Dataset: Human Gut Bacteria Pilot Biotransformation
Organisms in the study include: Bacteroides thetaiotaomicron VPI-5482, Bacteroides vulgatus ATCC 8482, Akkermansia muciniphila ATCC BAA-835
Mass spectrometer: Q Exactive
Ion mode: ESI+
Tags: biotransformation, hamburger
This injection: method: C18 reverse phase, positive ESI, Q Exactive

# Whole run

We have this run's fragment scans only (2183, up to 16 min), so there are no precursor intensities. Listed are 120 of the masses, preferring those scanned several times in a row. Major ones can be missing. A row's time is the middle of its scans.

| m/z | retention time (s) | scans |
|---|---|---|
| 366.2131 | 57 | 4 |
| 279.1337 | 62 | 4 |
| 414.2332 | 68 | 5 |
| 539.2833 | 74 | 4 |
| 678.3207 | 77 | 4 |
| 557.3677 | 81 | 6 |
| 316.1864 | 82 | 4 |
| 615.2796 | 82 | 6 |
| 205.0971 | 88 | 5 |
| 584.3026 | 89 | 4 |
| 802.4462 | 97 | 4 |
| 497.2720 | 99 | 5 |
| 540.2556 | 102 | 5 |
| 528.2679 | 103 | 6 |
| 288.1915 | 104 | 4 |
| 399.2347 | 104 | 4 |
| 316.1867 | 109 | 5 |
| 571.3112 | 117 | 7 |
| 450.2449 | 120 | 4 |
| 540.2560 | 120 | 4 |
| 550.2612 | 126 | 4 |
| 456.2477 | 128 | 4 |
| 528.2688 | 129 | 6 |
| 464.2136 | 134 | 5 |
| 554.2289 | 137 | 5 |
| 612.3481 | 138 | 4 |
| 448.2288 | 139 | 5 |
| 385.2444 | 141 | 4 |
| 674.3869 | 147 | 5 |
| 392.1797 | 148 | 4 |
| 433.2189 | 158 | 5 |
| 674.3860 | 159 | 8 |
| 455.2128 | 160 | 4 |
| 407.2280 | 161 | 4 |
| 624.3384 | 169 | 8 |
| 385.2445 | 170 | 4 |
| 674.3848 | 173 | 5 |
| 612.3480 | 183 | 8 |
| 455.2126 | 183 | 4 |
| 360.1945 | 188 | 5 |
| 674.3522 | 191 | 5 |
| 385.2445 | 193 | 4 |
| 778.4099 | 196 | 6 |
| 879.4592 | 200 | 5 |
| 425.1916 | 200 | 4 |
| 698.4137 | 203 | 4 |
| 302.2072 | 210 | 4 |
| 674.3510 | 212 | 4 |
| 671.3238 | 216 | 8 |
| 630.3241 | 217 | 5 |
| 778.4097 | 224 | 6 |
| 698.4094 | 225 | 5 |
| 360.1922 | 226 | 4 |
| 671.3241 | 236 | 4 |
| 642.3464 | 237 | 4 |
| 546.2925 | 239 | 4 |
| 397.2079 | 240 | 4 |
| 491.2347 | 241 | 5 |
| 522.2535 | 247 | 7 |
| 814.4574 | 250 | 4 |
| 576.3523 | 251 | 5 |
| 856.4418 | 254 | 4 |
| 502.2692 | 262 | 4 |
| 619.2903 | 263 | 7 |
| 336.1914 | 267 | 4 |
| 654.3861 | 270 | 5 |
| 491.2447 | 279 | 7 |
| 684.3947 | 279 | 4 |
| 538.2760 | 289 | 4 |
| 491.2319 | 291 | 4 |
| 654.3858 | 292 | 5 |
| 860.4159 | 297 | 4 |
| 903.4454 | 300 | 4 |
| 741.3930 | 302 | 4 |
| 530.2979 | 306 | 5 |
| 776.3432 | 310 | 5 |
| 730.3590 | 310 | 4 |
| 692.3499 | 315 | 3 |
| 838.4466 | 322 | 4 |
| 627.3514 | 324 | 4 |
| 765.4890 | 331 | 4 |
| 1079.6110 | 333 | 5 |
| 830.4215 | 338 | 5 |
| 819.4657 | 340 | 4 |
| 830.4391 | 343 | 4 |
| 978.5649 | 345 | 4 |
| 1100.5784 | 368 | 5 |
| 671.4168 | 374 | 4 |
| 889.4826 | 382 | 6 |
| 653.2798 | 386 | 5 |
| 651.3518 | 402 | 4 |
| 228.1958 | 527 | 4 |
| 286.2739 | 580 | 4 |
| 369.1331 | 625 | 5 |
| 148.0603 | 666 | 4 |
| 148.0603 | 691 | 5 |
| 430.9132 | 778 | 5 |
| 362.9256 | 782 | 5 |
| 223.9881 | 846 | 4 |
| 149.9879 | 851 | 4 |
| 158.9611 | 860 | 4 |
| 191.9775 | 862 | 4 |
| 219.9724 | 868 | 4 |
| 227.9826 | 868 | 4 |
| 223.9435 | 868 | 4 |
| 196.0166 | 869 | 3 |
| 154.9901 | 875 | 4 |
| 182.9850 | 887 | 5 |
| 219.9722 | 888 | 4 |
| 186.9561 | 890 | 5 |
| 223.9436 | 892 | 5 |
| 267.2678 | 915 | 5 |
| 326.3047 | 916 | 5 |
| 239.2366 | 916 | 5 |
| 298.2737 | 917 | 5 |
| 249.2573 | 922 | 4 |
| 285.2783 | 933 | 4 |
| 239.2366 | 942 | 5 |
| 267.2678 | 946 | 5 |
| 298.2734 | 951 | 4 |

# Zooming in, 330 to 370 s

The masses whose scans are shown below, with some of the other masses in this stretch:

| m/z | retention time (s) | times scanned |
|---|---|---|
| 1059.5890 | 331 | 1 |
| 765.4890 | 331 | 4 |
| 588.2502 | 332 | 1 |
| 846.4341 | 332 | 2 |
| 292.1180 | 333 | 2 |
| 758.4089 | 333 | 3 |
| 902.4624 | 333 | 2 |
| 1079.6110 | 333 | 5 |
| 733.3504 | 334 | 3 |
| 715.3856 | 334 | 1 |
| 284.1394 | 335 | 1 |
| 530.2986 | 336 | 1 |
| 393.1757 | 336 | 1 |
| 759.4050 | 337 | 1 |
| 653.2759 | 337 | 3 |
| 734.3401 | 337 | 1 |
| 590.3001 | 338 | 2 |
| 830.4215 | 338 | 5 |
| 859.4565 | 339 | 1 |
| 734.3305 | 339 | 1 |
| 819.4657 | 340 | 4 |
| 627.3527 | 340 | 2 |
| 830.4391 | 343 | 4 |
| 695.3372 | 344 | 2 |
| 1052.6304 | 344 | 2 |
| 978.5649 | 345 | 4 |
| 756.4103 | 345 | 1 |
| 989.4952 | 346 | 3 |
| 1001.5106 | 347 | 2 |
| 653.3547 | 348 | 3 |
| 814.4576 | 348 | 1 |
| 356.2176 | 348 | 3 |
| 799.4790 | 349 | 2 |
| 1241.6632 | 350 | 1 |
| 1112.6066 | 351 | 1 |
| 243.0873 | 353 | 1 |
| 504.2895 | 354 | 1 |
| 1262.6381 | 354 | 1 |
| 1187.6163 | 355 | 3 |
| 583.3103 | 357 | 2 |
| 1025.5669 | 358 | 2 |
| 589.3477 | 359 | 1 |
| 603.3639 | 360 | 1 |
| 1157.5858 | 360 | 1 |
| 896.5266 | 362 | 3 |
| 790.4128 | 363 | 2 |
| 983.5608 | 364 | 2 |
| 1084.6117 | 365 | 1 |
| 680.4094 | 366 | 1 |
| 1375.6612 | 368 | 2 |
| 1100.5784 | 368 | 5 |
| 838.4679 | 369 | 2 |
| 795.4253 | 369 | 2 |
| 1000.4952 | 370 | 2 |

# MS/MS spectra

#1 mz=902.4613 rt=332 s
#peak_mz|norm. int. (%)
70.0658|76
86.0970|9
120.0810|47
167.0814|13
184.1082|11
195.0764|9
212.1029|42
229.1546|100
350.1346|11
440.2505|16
[M+H]+ of C42H63N9O13; a weak lead is CCC(C)C(NC(=O)C1CCCN1C(=O)C(CC(N)=O)NC(=O)C1CCCN1C(=O)C(NC(=O)C(CC(=O)O)NC(=O)C(CO)NC(=O)C(N)Cc1ccccc1)C(C)CC)C(=O)O or something close to it. Confidence 0.51.
Annotated peaks:
  70.0658 = C4H8N+
  86.0970 = C5H12N+
  120.0810 = C8H10N+
  167.0814 = C8H11N2O2+
  184.1082 = C8H14N3O2+
  195.0764 = C9H11N2O3+
  212.1029 = C9H14N3O3+
  229.1546 = C11H21N2O3+
  350.1346 = C16H20N3O6+
Possible structures for C42H63N9O13 [M+H]+ (probability):
  CCC(C)C(NC(=O)C1CCCN1C(=O)C(CC(N)=O)NC(=O)C1CCCN1C(=O)C(NC(=O)C(CC(=O)O)NC(=O)C(CO)NC(=O)C(N)Cc1ccccc1)C(C)CC)C(=O)O, p=28%
  CCC(C)C(NC(=O)C(CC(=O)O)NC(=O)C(CO)NC(=O)C(N)Cc1ccccc1)C(=O)N1CCCC1C(=O)NC(CC(N)=O)C(=O)N1CCCC1C(=O)NC(CC(C)C)C(=O)O (in silico), p=3%
  other, p=69%

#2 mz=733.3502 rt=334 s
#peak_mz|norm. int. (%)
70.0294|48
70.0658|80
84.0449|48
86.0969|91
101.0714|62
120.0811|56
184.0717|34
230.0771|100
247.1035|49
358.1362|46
Fragments with one fitting formula: 120.0811 C8H10N+, 101.0714 C4H9N2O+, 86.0969 C5H12N+, 84.0449 C4H6NO+, 70.0658 C4H8N+, 70.0294 C3H4NO+. Possible markers: 120.0811 (phenylalanine immonium), 84.0449 (glutamate or glutamine fragment), 70.0658 (proline immonium).

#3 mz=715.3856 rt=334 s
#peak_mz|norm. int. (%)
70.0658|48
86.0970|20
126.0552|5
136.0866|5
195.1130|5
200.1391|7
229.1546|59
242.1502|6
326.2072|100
Fragments with one fitting formula: 136.0866 C7H10N3+, 126.0552 C6H8NO2+, 86.0970 C5H12N+, 70.0658 C4H8N+. Possible markers: 86.0970 (leucine or isoleucine immonium), 70.0658 (proline immonium).

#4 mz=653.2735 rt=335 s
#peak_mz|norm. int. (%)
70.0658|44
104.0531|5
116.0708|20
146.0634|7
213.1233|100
Fragments with one fitting formula: 116.0708 C5H10NO2+, 70.0658 C4H8N+. Possible markers: 70.0658 (proline immonium). Formula candidates: C31H45N2O11S+, score 0.22.

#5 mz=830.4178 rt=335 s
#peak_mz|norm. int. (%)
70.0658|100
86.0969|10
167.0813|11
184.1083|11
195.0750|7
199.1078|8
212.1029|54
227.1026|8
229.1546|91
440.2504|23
Fragments with one fitting formula: 86.0969 C5H12N+, 70.0658 C4H8N+. Possible markers: 70.0658 (proline immonium).

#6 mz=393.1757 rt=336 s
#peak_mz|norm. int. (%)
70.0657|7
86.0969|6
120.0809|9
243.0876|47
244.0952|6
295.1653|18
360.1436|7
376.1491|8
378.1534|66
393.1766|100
[M+H]+ of C18H24N4O6, probably Cc1cc2c(cc1C)N(CC(O)C(O)C(O)CO)c1[nH]c(=O)[nH]c(=O)c1N2C. Confidence 0.71.
Annotated peaks:
  70.0657 = C4H8N+
  86.0969 = C5H12N+
  120.0809 = C8H10N+
  243.0876 = C12H11N4O2+
  295.1653 = C15H23N2O4+
  360.1436 = C17H20N4O5+•
  376.1491 = C18H22N3O6+
  378.1534 = C17H22N4O6+•
  393.1766 = C18H25N4O6+ (precursor)
Possible structures for C18H24N4O6 [M+H]+ (probability):
  Cc1cc2c(cc1C)N(CC(O)C(O)C(O)CO)c1[nH]c(=O)[nH]c(=O)c1N2C, p=71%
  other, p=29%

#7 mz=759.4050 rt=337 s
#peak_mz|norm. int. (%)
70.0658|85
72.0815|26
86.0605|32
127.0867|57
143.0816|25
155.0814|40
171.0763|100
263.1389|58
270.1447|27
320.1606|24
Fragments with one fitting formula: 171.0763 C7H11N2O3+, 155.0814 C7H11N2O2+, 143.0816 C6H11N2O2+, 127.0867 C6H11N2O+, 86.0605 C4H8NO+, 72.0815 C4H10N+, 70.0658 C4H8N+. Possible markers: 70.0658 (proline immonium).

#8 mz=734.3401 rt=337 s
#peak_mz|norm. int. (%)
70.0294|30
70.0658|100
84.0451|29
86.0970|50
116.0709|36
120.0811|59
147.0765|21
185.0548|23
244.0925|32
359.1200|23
Fragments with one fitting formula: 147.0765 C5H11N2O3+, 120.0811 C8H10N+, 116.0709 C5H10NO2+, 86.0970 C5H12N+, 84.0451 C4H6NO+, 70.0658 C4H8N+, 70.0294 C3H4NO+. Possible markers: 120.0811 (phenylalanine immonium), 86.0970 (leucine or isoleucine immonium), 84.0451 (glutamate or glutamine fragment). Formula candidates: C39H52N5O5S2+, score 0.21.

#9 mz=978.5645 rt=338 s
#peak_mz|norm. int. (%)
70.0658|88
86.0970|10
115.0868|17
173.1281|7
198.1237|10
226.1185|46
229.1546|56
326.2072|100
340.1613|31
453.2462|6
Best ion formula, uncertain: C45H76N11O13+. Confidence 0.59.
Annotated peaks:
  70.0658 = C4H8N+
  86.0970 = C5H12N+
  115.0868 = C5H11N2O+
  173.1281 = C8H17N2O2+
  198.1237 = C9H16N3O2+
  226.1185 = C10H16N3O3+
  229.1546 = C11H21N2O3+
  326.2072 = C16H28N3O4+

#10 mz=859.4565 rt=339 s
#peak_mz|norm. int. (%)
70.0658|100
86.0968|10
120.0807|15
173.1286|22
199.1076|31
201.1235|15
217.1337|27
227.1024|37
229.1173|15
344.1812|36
Ion C41H63N8O12+, likely [M+H]+ of C41H62N8O12; structure open. Confidence 0.83.
Annotated peaks:
  70.0658 = C4H8N+
  86.0968 = C5H12N+
  120.0807 = C8H10N+
  173.1286 = C8H17N2O2+
  199.1076 = C9H15N2O3+
  201.1235 = C9H17N2O3+
  217.1337 = C13H17N2O+
  227.1024 = C10H15N2O4+
  229.1173 = C8H15N5O3+•
  344.1812 = C15H26N3O6+

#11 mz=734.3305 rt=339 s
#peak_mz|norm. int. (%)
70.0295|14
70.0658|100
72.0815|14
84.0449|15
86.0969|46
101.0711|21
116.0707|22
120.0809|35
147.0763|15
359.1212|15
Best ion formula, uncertain: C33H48N7O12+. Confidence 0.78. Class: Polypeptides.
Annotated peaks:
  70.0295 = C3H4NO+
  70.0658 = C4H8N+
  72.0815 = C4H10N+
  84.0449 = C4H6NO+
  86.0969 = C5H12N+
  101.0711 = C4H9N2O+
  116.0707 = C5H10NO2+
  120.0809 = C8H10N+
  147.0763 = C5H11N2O3+

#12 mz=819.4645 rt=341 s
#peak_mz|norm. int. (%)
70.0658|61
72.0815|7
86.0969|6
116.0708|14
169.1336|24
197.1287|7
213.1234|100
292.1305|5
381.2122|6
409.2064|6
Fragments with one fitting formula: 169.1336 C9H17N2O+, 116.0708 C5H10NO2+, 86.0969 C5H12N+, 72.0815 C4H10N+, 70.0658 C4H8N+. Possible markers: 70.0658 (proline immonium).

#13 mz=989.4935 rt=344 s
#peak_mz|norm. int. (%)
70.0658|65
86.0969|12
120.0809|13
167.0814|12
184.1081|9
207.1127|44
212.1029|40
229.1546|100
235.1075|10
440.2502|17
Best ion formula, uncertain: C45H69N10O15+. Confidence 0.81.
Annotated peaks:
  70.0658 = C4H8N+
  86.0969 = C5H12N+
  120.0809 = C8H10N+
  167.0814 = C8H11N2O2+
  184.1081 = C8H14N3O2+
  207.1127 = C11H15N2O2+
  212.1029 = C9H14N3O3+
  229.1546 = C11H21N2O3+
  235.1075 = C12H15N2O3+

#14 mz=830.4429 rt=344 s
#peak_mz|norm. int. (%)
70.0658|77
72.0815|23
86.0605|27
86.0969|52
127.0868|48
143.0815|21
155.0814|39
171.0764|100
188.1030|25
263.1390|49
Ion C39H60N9O11+, likely [M+H]+ of C39H59N9O11; structure open. Confidence 0.88.
Annotated peaks:
  70.0658 = C4H8N+
  72.0815 = C4H10N+
  86.0605 = C4H8NO+
  86.0969 = C5H12N+
  127.0868 = C6H11N2O+
  143.0815 = C6H11N2O2+
  155.0814 = C7H11N2O2+
  171.0764 = C7H11N2O3+
  188.1030 = C7H14N3O3+
  263.1390 = C14H19N2O3+

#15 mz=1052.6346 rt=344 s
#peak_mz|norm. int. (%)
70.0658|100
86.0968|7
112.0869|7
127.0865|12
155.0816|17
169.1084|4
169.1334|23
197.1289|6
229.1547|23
Fragments with one fitting formula: 155.0816 C7H11N2O2+, 127.0865 C6H11N2O+, 112.0869 C5H10N3+, 86.0968 C5H12N+, 70.0658 C4H8N+. Possible markers: 70.0658 (proline immonium).

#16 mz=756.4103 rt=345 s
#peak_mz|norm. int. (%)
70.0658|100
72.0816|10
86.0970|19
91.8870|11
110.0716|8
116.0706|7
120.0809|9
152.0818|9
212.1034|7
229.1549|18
Fragments with one fitting formula: 152.0818 C7H10N3O+, 120.0809 C8H10N+, 116.0706 C5H10NO2+, 110.0716 C5H8N3+, 86.0970 C5H12N+, 70.0658 C4H8N+. Possible markers: 86.0970 (leucine or isoleucine immonium), 70.0658 (proline immonium).

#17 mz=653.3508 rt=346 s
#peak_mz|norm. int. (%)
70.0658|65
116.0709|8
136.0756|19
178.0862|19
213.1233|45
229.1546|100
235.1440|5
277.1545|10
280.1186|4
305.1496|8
Fragments with one fitting formula: 136.0756 C8H10NO+, 116.0709 C5H10NO2+, 70.0658 C4H8N+. Possible markers: 136.0756 (tyrosine immonium), 70.0658 (proline immonium).

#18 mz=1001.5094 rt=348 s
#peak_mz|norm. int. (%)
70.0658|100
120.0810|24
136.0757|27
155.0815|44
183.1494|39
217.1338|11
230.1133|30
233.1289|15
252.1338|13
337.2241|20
[M+H]+ of C50H68N10O12; a weak lead is CCC(C)C(NC(=O)C1CCCN1C(=O)CNC(=O)C1CCCN1C(=O)C(Cc1ccccc1)NC(=O)C1CCCN1C(=O)C(N)Cc1ccc(O)cc1)C(=O)N1CCCC1C(=O)NC(CC(N)=O)C(=O)O or something close to it. Confidence 0.51.
Annotated peaks:
  70.0658 = C4H8N+
  120.0810 = C8H10N+
  136.0757 = C8H10NO+
  155.0815 = C7H11N2O2+
  183.1494 = C10H19N2O+
  217.1338 = C13H17N2O+
  230.1133 = C9H16N3O4+
  233.1289 = C13H17N2O2+
  252.1338 = C12H18N3O3+
  337.2241 = C17H29N4O3+
Possible structures for C50H68N10O12 [M+H]+ (probability):
  CCC(C)C(NC(=O)C1CCCN1C(=O)CNC(=O)C1CCCN1C(=O)C(Cc1ccccc1)NC(=O)C1CCCN1C(=O)C(N)Cc1ccc(O)cc1)C(=O)N1CCCC1C(=O)NC(CC(N)=O)C(=O)O, p=41%
  other, p=59%

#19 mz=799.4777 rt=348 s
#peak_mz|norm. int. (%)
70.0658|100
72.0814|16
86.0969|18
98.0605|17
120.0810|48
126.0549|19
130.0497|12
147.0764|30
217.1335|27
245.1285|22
Fragments with one fitting formula: 147.0764 C5H11N2O3+, 130.0497 C5H8NO3+, 126.0549 C6H8NO2+, 120.0810 C8H10N+, 98.0605 C5H8NO+, 86.0969 C5H12N+, 72.0814 C4H10N+, 70.0658 C4H8N+. Possible markers: 120.0810 (phenylalanine immonium), 86.0969 (leucine or isoleucine immonium), 70.0658 (proline immonium).

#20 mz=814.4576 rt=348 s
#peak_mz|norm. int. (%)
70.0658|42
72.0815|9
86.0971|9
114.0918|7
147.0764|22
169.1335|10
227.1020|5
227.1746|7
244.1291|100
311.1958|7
Best ion formula, uncertain: C37H64N7O13+. Confidence 0.80.
Annotated peaks:
  70.0658 = C4H8N+
  72.0815 = C4H10N+
  86.0971 = C5H12N+
  114.0918 = C6H12NO+
  147.0764 = C5H11N2O3+
  169.1335 = C9H17N2O+
  227.1020 = C10H15N2O4+
  244.1291 = C10H18N3O4+
  311.1958 = C16H27N2O4+

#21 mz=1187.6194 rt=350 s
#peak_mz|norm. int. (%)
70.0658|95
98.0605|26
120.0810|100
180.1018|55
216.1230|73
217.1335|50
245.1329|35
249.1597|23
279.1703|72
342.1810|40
Fragments with one fitting formula: 120.0810 C8H10N+, 98.0605 C5H8NO+, 70.0658 C4H8N+. Possible markers: 120.0810 (phenylalanine immonium), 70.0658 (proline immonium).

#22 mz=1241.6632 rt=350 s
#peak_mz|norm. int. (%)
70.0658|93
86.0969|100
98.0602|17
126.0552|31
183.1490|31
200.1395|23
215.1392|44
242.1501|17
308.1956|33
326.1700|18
Fragments with one fitting formula: 126.0552 C6H8NO2+, 98.0602 C5H8NO+, 86.0969 C5H12N+, 70.0658 C4H8N+. Possible markers: 86.0969 (leucine or isoleucine immonium), 70.0658 (proline immonium).

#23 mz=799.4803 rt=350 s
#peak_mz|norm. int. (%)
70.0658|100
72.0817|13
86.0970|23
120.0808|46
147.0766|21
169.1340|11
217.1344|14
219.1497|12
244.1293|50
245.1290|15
Fragments with one fitting formula: 169.1340 C9H17N2O+, 147.0766 C5H11N2O3+, 120.0808 C8H10N+, 86.0970 C5H12N+, 70.0658 C4H8N+. Possible markers: 120.0808 (phenylalanine immonium), 86.0970 (leucine or isoleucine immonium), 70.0658 (proline immonium).

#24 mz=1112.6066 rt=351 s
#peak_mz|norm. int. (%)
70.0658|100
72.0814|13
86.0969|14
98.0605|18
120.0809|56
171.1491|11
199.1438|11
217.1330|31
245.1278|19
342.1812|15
Fragments with one fitting formula: 171.1491 C9H19N2O+, 120.0809 C8H10N+, 98.0605 C5H8NO+, 86.0969 C5H12N+, 72.0814 C4H10N+, 70.0658 C4H8N+. Possible markers: 120.0809 (phenylalanine immonium), 70.0658 (proline immonium).

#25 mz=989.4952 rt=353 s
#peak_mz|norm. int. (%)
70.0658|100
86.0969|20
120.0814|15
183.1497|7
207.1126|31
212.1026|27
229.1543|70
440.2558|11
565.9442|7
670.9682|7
Best ion formula, uncertain: C45H69N10O15+. Confidence 0.81.
Annotated peaks:
  70.0658 = C4H8N+
  86.0969 = C5H12N+
  120.0814 = C8H10N+
  183.1497 = C10H19N2O+
  207.1126 = C11H15N2O2+
  212.1026 = C9H14N3O3+
  229.1543 = C11H21N2O3+

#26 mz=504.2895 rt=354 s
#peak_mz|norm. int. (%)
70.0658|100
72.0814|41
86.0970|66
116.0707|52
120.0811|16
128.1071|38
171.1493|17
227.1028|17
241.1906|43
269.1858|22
Ion C23H42N3O9+, likely [M+H]+ of C23H41N3O9; structure open. Confidence 0.87. Class: Carboxylic acids and derivatives.
Annotated peaks:
  70.0658 = C4H8N+
  72.0814 = C4H10N+
  86.0970 = C5H12N+
  116.0707 = C5H10NO2+
  120.0811 = C8H10N+
  128.1071 = C7H14NO+
  171.1493 = C9H19N2O+
  227.1028 = C10H15N2O4+
  241.1906 = C13H25N2O2+
  269.1858 = C14H25N2O3+

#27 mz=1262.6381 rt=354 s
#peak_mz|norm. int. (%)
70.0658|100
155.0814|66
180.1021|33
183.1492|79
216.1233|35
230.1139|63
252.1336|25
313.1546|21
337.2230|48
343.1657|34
Fragments with one fitting formula: 155.0814 C7H11N2O2+, 70.0658 C4H8N+. Possible markers: 70.0658 (proline immonium).

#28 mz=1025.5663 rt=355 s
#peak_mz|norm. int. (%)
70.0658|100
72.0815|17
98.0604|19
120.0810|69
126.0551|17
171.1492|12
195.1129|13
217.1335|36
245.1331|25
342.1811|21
Best ion formula, uncertain: C50H77N10O13+. Confidence 0.75.
Annotated peaks:
  70.0658 = C4H8N+
  72.0815 = C4H10N+
  98.0604 = C5H8NO+
  120.0810 = C8H10N+
  126.0551 = C6H8NO2+
  171.1492 = C9H19N2O+
  195.1129 = C10H15N2O2+
  217.1335 = C13H17N2O+
  245.1331 = C19H17+
  342.1811 = C19H24N3O3+

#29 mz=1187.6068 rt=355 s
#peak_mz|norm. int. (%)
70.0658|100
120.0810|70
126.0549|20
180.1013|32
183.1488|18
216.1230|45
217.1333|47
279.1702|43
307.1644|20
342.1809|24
Fragments with one fitting formula: 126.0549 C6H8NO2+, 120.0810 C8H10N+, 70.0658 C4H8N+. Possible markers: 120.0810 (phenylalanine immonium), 70.0658 (proline immonium).

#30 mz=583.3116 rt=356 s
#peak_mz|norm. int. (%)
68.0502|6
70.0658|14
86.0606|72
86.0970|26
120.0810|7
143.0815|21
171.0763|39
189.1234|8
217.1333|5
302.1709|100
Best ion formula, uncertain: C26H43N6O9+. Confidence 0.80.
Annotated peaks:
  68.0502 = C4H6N+
  70.0658 = C4H8N+
  86.0606 = C4H8NO+
  86.0970 = C5H12N+
  120.0810 = C8H10N+
  143.0815 = C6H11N2O2+
  171.0763 = C7H11N2O3+
  189.1234 = C8H17N2O3+
  217.1333 = C13H17N2O+
  302.1709 = C13H24N3O5+

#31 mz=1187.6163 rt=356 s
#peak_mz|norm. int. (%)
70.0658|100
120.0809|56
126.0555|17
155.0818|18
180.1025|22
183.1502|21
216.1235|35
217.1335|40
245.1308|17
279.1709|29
Fragments with one fitting formula: 155.0818 C7H11N2O2+, 126.0555 C6H8NO2+, 120.0809 C8H10N+, 70.0658 C4H8N+. Possible markers: 120.0809 (phenylalanine immonium), 70.0658 (proline immonium).

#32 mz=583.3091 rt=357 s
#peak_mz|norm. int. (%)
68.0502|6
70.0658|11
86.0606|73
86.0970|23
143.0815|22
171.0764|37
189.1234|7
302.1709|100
Best ion formula, uncertain: C26H43N6O9+. Confidence 0.80.
Annotated peaks:
  68.0502 = C4H6N+
  70.0658 = C4H8N+
  86.0606 = C4H8NO+
  86.0970 = C5H12N+
  143.0815 = C6H11N2O2+
  171.0764 = C7H11N2O3+
  189.1234 = C8H17N2O3+
  302.1709 = C13H24N3O5+

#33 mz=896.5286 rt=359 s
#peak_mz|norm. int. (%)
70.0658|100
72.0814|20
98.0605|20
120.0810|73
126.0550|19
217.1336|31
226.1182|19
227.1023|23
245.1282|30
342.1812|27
Best ion formula, uncertain: C45H70N9O10+. Confidence 0.76.
Annotated peaks:
  70.0658 = C4H8N+
  72.0814 = C4H10N+
  98.0605 = C5H8NO+
  120.0810 = C8H10N+
  126.0550 = C6H8NO2+
  217.1336 = C13H17N2O+
  226.1182 = C10H16N3O3+
  227.1023 = C10H15N2O4+
  245.1282 = C14H17N2O2+
  342.1812 = C19H24N3O3+

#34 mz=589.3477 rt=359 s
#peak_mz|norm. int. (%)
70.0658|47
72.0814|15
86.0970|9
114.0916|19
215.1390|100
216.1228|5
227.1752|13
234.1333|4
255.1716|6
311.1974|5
Best ion formula, uncertain: C27H49N4O10+. Confidence 0.72. Class: Carboxylic acids and derivatives.
Annotated peaks:
  70.0658 = C4H8N+
  72.0814 = C4H10N+
  86.0970 = C5H12N+
  114.0916 = C6H12NO+
  215.1390 = C10H19N2O3+
  216.1228 = C10H18NO4+
  227.1752 = C12H23N2O2+
  234.1333 = C10H20NO5+
  311.1974 = C16H27N2O4+

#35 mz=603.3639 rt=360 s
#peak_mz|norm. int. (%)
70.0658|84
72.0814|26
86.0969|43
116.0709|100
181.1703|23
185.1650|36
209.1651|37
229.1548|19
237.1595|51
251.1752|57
Fragments with one fitting formula: 116.0709 C5H10NO2+, 86.0969 C5H12N+, 72.0814 C4H10N+, 70.0658 C4H8N+. Possible markers: 86.0969 (leucine or isoleucine immonium), 70.0658 (proline immonium). Formula candidates: C33H51N2O8+, score 0.36.

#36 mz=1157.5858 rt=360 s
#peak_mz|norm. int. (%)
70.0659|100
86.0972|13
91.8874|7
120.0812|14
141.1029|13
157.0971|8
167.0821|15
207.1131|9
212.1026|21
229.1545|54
Best ion formula, uncertain: C53H81N12O17+. Confidence 0.63.
Annotated peaks:
  70.0659 = C4H8N+
  86.0972 = C5H12N+
  120.0812 = C8H10N+
  141.1029 = C7H13N2O+
  157.0971 = C7H13N2O2+
  167.0821 = C8H11N2O2+
  207.1131 = C11H15N2O2+
  212.1026 = C9H14N3O3+
  229.1545 = C11H21N2O3+

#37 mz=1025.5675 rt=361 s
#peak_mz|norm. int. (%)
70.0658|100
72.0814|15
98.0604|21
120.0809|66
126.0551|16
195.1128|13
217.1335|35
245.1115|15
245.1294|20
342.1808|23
Best ion formula, uncertain: C50H77N10O13+. Confidence 0.75.
Annotated peaks:
  70.0658 = C4H8N+
  72.0814 = C4H10N+
  98.0604 = C5H8NO+
  120.0809 = C8H10N+
  126.0551 = C6H8NO2+
  195.1128 = C10H15N2O2+
  217.1335 = C13H17N2O+
  245.1294 = C14H17N2O2+
  342.1808 = C19H24N3O3+

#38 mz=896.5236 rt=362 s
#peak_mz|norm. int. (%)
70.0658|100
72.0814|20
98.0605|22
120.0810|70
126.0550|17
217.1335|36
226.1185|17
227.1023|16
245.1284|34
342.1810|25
Best ion formula, uncertain: C45H70N9O10+. Confidence 0.76. Class: Carboxylic acids and derivatives.
Annotated peaks:
  70.0658 = C4H8N+
  72.0814 = C4H10N+
  98.0605 = C5H8NO+
  120.0810 = C8H10N+
  126.0550 = C6H8NO2+
  217.1335 = C13H17N2O+
  226.1185 = C10H16N3O3+
  227.1023 = C10H15N2O4+
  245.1284 = C14H17N2O2+
  342.1810 = C19H24N3O3+

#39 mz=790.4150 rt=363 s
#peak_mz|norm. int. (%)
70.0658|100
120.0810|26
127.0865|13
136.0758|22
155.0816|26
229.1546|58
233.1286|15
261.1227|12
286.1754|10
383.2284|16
[M+H]+ of C41H55N7O9; a weak lead is CCC(C)C(NC(=O)C1CCCN1C(=O)CNC(=O)C1CCCN1C(=O)C(Cc1ccccc1)NC(=O)C1CCCN1C(=O)C(N)Cc1ccc(O)cc1)C(=O)O or something close to it. Confidence 0.70.
Annotated peaks:
  70.0658 = C4H8N+
  120.0810 = C8H10N+
  127.0865 = C6H11N2O+
  136.0758 = C8H10NO+
  155.0816 = C7H11N2O2+
  229.1546 = C11H21N2O3+
  233.1286 = C13H17N2O2+
  261.1227 = C14H17N2O3+
  286.1754 = C13H24N3O4+

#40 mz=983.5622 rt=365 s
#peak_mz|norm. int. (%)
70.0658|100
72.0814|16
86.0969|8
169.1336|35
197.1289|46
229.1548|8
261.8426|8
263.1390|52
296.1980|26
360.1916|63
Fragments with one fitting formula: 169.1336 C9H17N2O+, 86.0969 C5H12N+, 72.0814 C4H10N+, 70.0658 C4H8N+. Possible markers: 70.0658 (proline immonium).

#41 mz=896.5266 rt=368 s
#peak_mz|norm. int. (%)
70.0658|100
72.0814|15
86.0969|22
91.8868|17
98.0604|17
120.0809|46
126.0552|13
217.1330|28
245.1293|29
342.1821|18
Ion C45H70N9O10+, likely [M+H]+ of C45H69N9O10; structure open. Confidence 0.75.
Annotated peaks:
  70.0658 = C4H8N+
  72.0814 = C4H10N+
  86.0969 = C5H12N+
  98.0604 = C5H8NO+
  120.0809 = C8H10N+
  126.0552 = C6H8NO2+
  217.1330 = C13H17N2O+
  245.1293 = C14H17N2O2+
  342.1821 = C19H24N3O3+

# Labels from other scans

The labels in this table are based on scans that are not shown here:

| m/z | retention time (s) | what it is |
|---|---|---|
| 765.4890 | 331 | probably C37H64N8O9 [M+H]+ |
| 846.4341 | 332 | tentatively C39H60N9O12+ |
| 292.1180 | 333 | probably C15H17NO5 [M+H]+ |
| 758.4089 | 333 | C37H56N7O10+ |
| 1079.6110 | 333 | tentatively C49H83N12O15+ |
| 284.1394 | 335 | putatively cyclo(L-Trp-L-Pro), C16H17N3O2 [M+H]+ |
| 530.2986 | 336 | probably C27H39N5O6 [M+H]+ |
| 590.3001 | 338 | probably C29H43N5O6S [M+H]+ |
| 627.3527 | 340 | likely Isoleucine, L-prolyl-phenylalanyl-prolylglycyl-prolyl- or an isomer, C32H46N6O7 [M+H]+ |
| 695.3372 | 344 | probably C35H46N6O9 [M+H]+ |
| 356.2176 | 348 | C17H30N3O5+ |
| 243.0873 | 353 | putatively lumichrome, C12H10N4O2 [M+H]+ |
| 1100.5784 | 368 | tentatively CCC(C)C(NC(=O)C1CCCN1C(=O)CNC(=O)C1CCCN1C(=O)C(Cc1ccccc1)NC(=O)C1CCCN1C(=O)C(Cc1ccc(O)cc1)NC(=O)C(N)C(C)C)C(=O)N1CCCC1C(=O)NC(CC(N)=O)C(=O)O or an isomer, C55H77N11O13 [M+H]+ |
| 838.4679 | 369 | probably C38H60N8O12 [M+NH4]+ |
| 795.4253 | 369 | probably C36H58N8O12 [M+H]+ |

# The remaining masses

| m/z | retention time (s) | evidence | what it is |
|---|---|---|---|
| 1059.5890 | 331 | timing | probably [2M+H]+ of the molecule that gives 530.2986 (C27H39N5O6) |
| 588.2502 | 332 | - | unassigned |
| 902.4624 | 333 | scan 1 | tentatively CCC(C)C(NC(=O)C1CCCN1C(=O)C(CC(N)=O)NC(=O)C1CCCN1C(=O)C(NC(=O)C(CC(=O)O)NC(=O)C(CO)NC(=O)C(N)Cc1ccccc1)C(C)CC)C(=O)O or an isomer, C42H63N9O13 [M+H]+ |
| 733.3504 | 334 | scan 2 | unassigned |
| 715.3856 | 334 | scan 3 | unassigned |
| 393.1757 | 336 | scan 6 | likely Cc1cc2c(cc1C)N(CC(O)C(O)C(O)CO)c1[nH]c(=O)[nH]c(=O)c1N2C, C18H24N4O6 [M+H]+ |
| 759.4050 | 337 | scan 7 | unassigned |
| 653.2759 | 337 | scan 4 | unassigned |
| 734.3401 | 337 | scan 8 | unassigned |
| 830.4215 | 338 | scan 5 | unassigned |
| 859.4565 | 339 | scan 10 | probably C41H62N8O12 [M+H]+ |
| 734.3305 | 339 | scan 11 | tentatively C33H48N7O12+ |
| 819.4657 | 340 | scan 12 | unassigned |
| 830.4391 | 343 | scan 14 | probably C39H59N9O11 [M+H]+ |
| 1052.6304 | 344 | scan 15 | unassigned |
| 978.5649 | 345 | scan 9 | tentatively C45H76N11O13+ |
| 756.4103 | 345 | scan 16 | unassigned |
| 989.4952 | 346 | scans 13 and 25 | tentatively C45H69N10O15+ |
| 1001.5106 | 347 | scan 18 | tentatively CCC(C)C(NC(=O)C1CCCN1C(=O)CNC(=O)C1CCCN1C(=O)C(Cc1ccccc1)NC(=O)C1CCCN1C(=O)C(N)Cc1ccc(O)cc1)C(=O)N1CCCC1C(=O)NC(CC(N)=O)C(=O)O or an isomer, C50H68N10O12 [M+H]+ |
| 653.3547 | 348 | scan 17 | unassigned |
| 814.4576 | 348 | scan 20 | tentatively C37H64N7O13+ |
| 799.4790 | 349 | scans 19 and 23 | unassigned |
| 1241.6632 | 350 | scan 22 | unassigned |
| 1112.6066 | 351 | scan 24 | unassigned |
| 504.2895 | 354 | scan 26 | probably C23H41N3O9 [M+H]+ |
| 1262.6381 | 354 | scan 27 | unassigned |
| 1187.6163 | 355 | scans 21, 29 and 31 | unassigned |
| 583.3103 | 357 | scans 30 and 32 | tentatively C26H43N6O9+ |
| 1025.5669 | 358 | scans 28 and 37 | tentatively C50H77N10O13+ |
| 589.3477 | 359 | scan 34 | tentatively C27H49N4O10+ |
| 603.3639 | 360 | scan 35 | unassigned |
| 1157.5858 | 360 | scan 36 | tentatively C53H81N12O17+ |
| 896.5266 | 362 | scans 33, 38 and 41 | probably C45H69N9O10 [M+H]+ |
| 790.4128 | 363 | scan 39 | tentatively CCC(C)C(NC(=O)C1CCCN1C(=O)CNC(=O)C1CCCN1C(=O)C(Cc1ccccc1)NC(=O)C1CCCN1C(=O)C(N)Cc1ccc(O)cc1)C(=O)O or an isomer, C41H55N7O9 [M+H]+ |
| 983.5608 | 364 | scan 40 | unassigned |
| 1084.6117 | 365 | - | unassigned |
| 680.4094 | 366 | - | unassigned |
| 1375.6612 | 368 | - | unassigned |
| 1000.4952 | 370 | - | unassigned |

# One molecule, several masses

- At 336 s, 2 masses probably come from one molecule, C27H39N5O6: 530.2986 [M+H]+ and 1059.5890 [2M+H]+.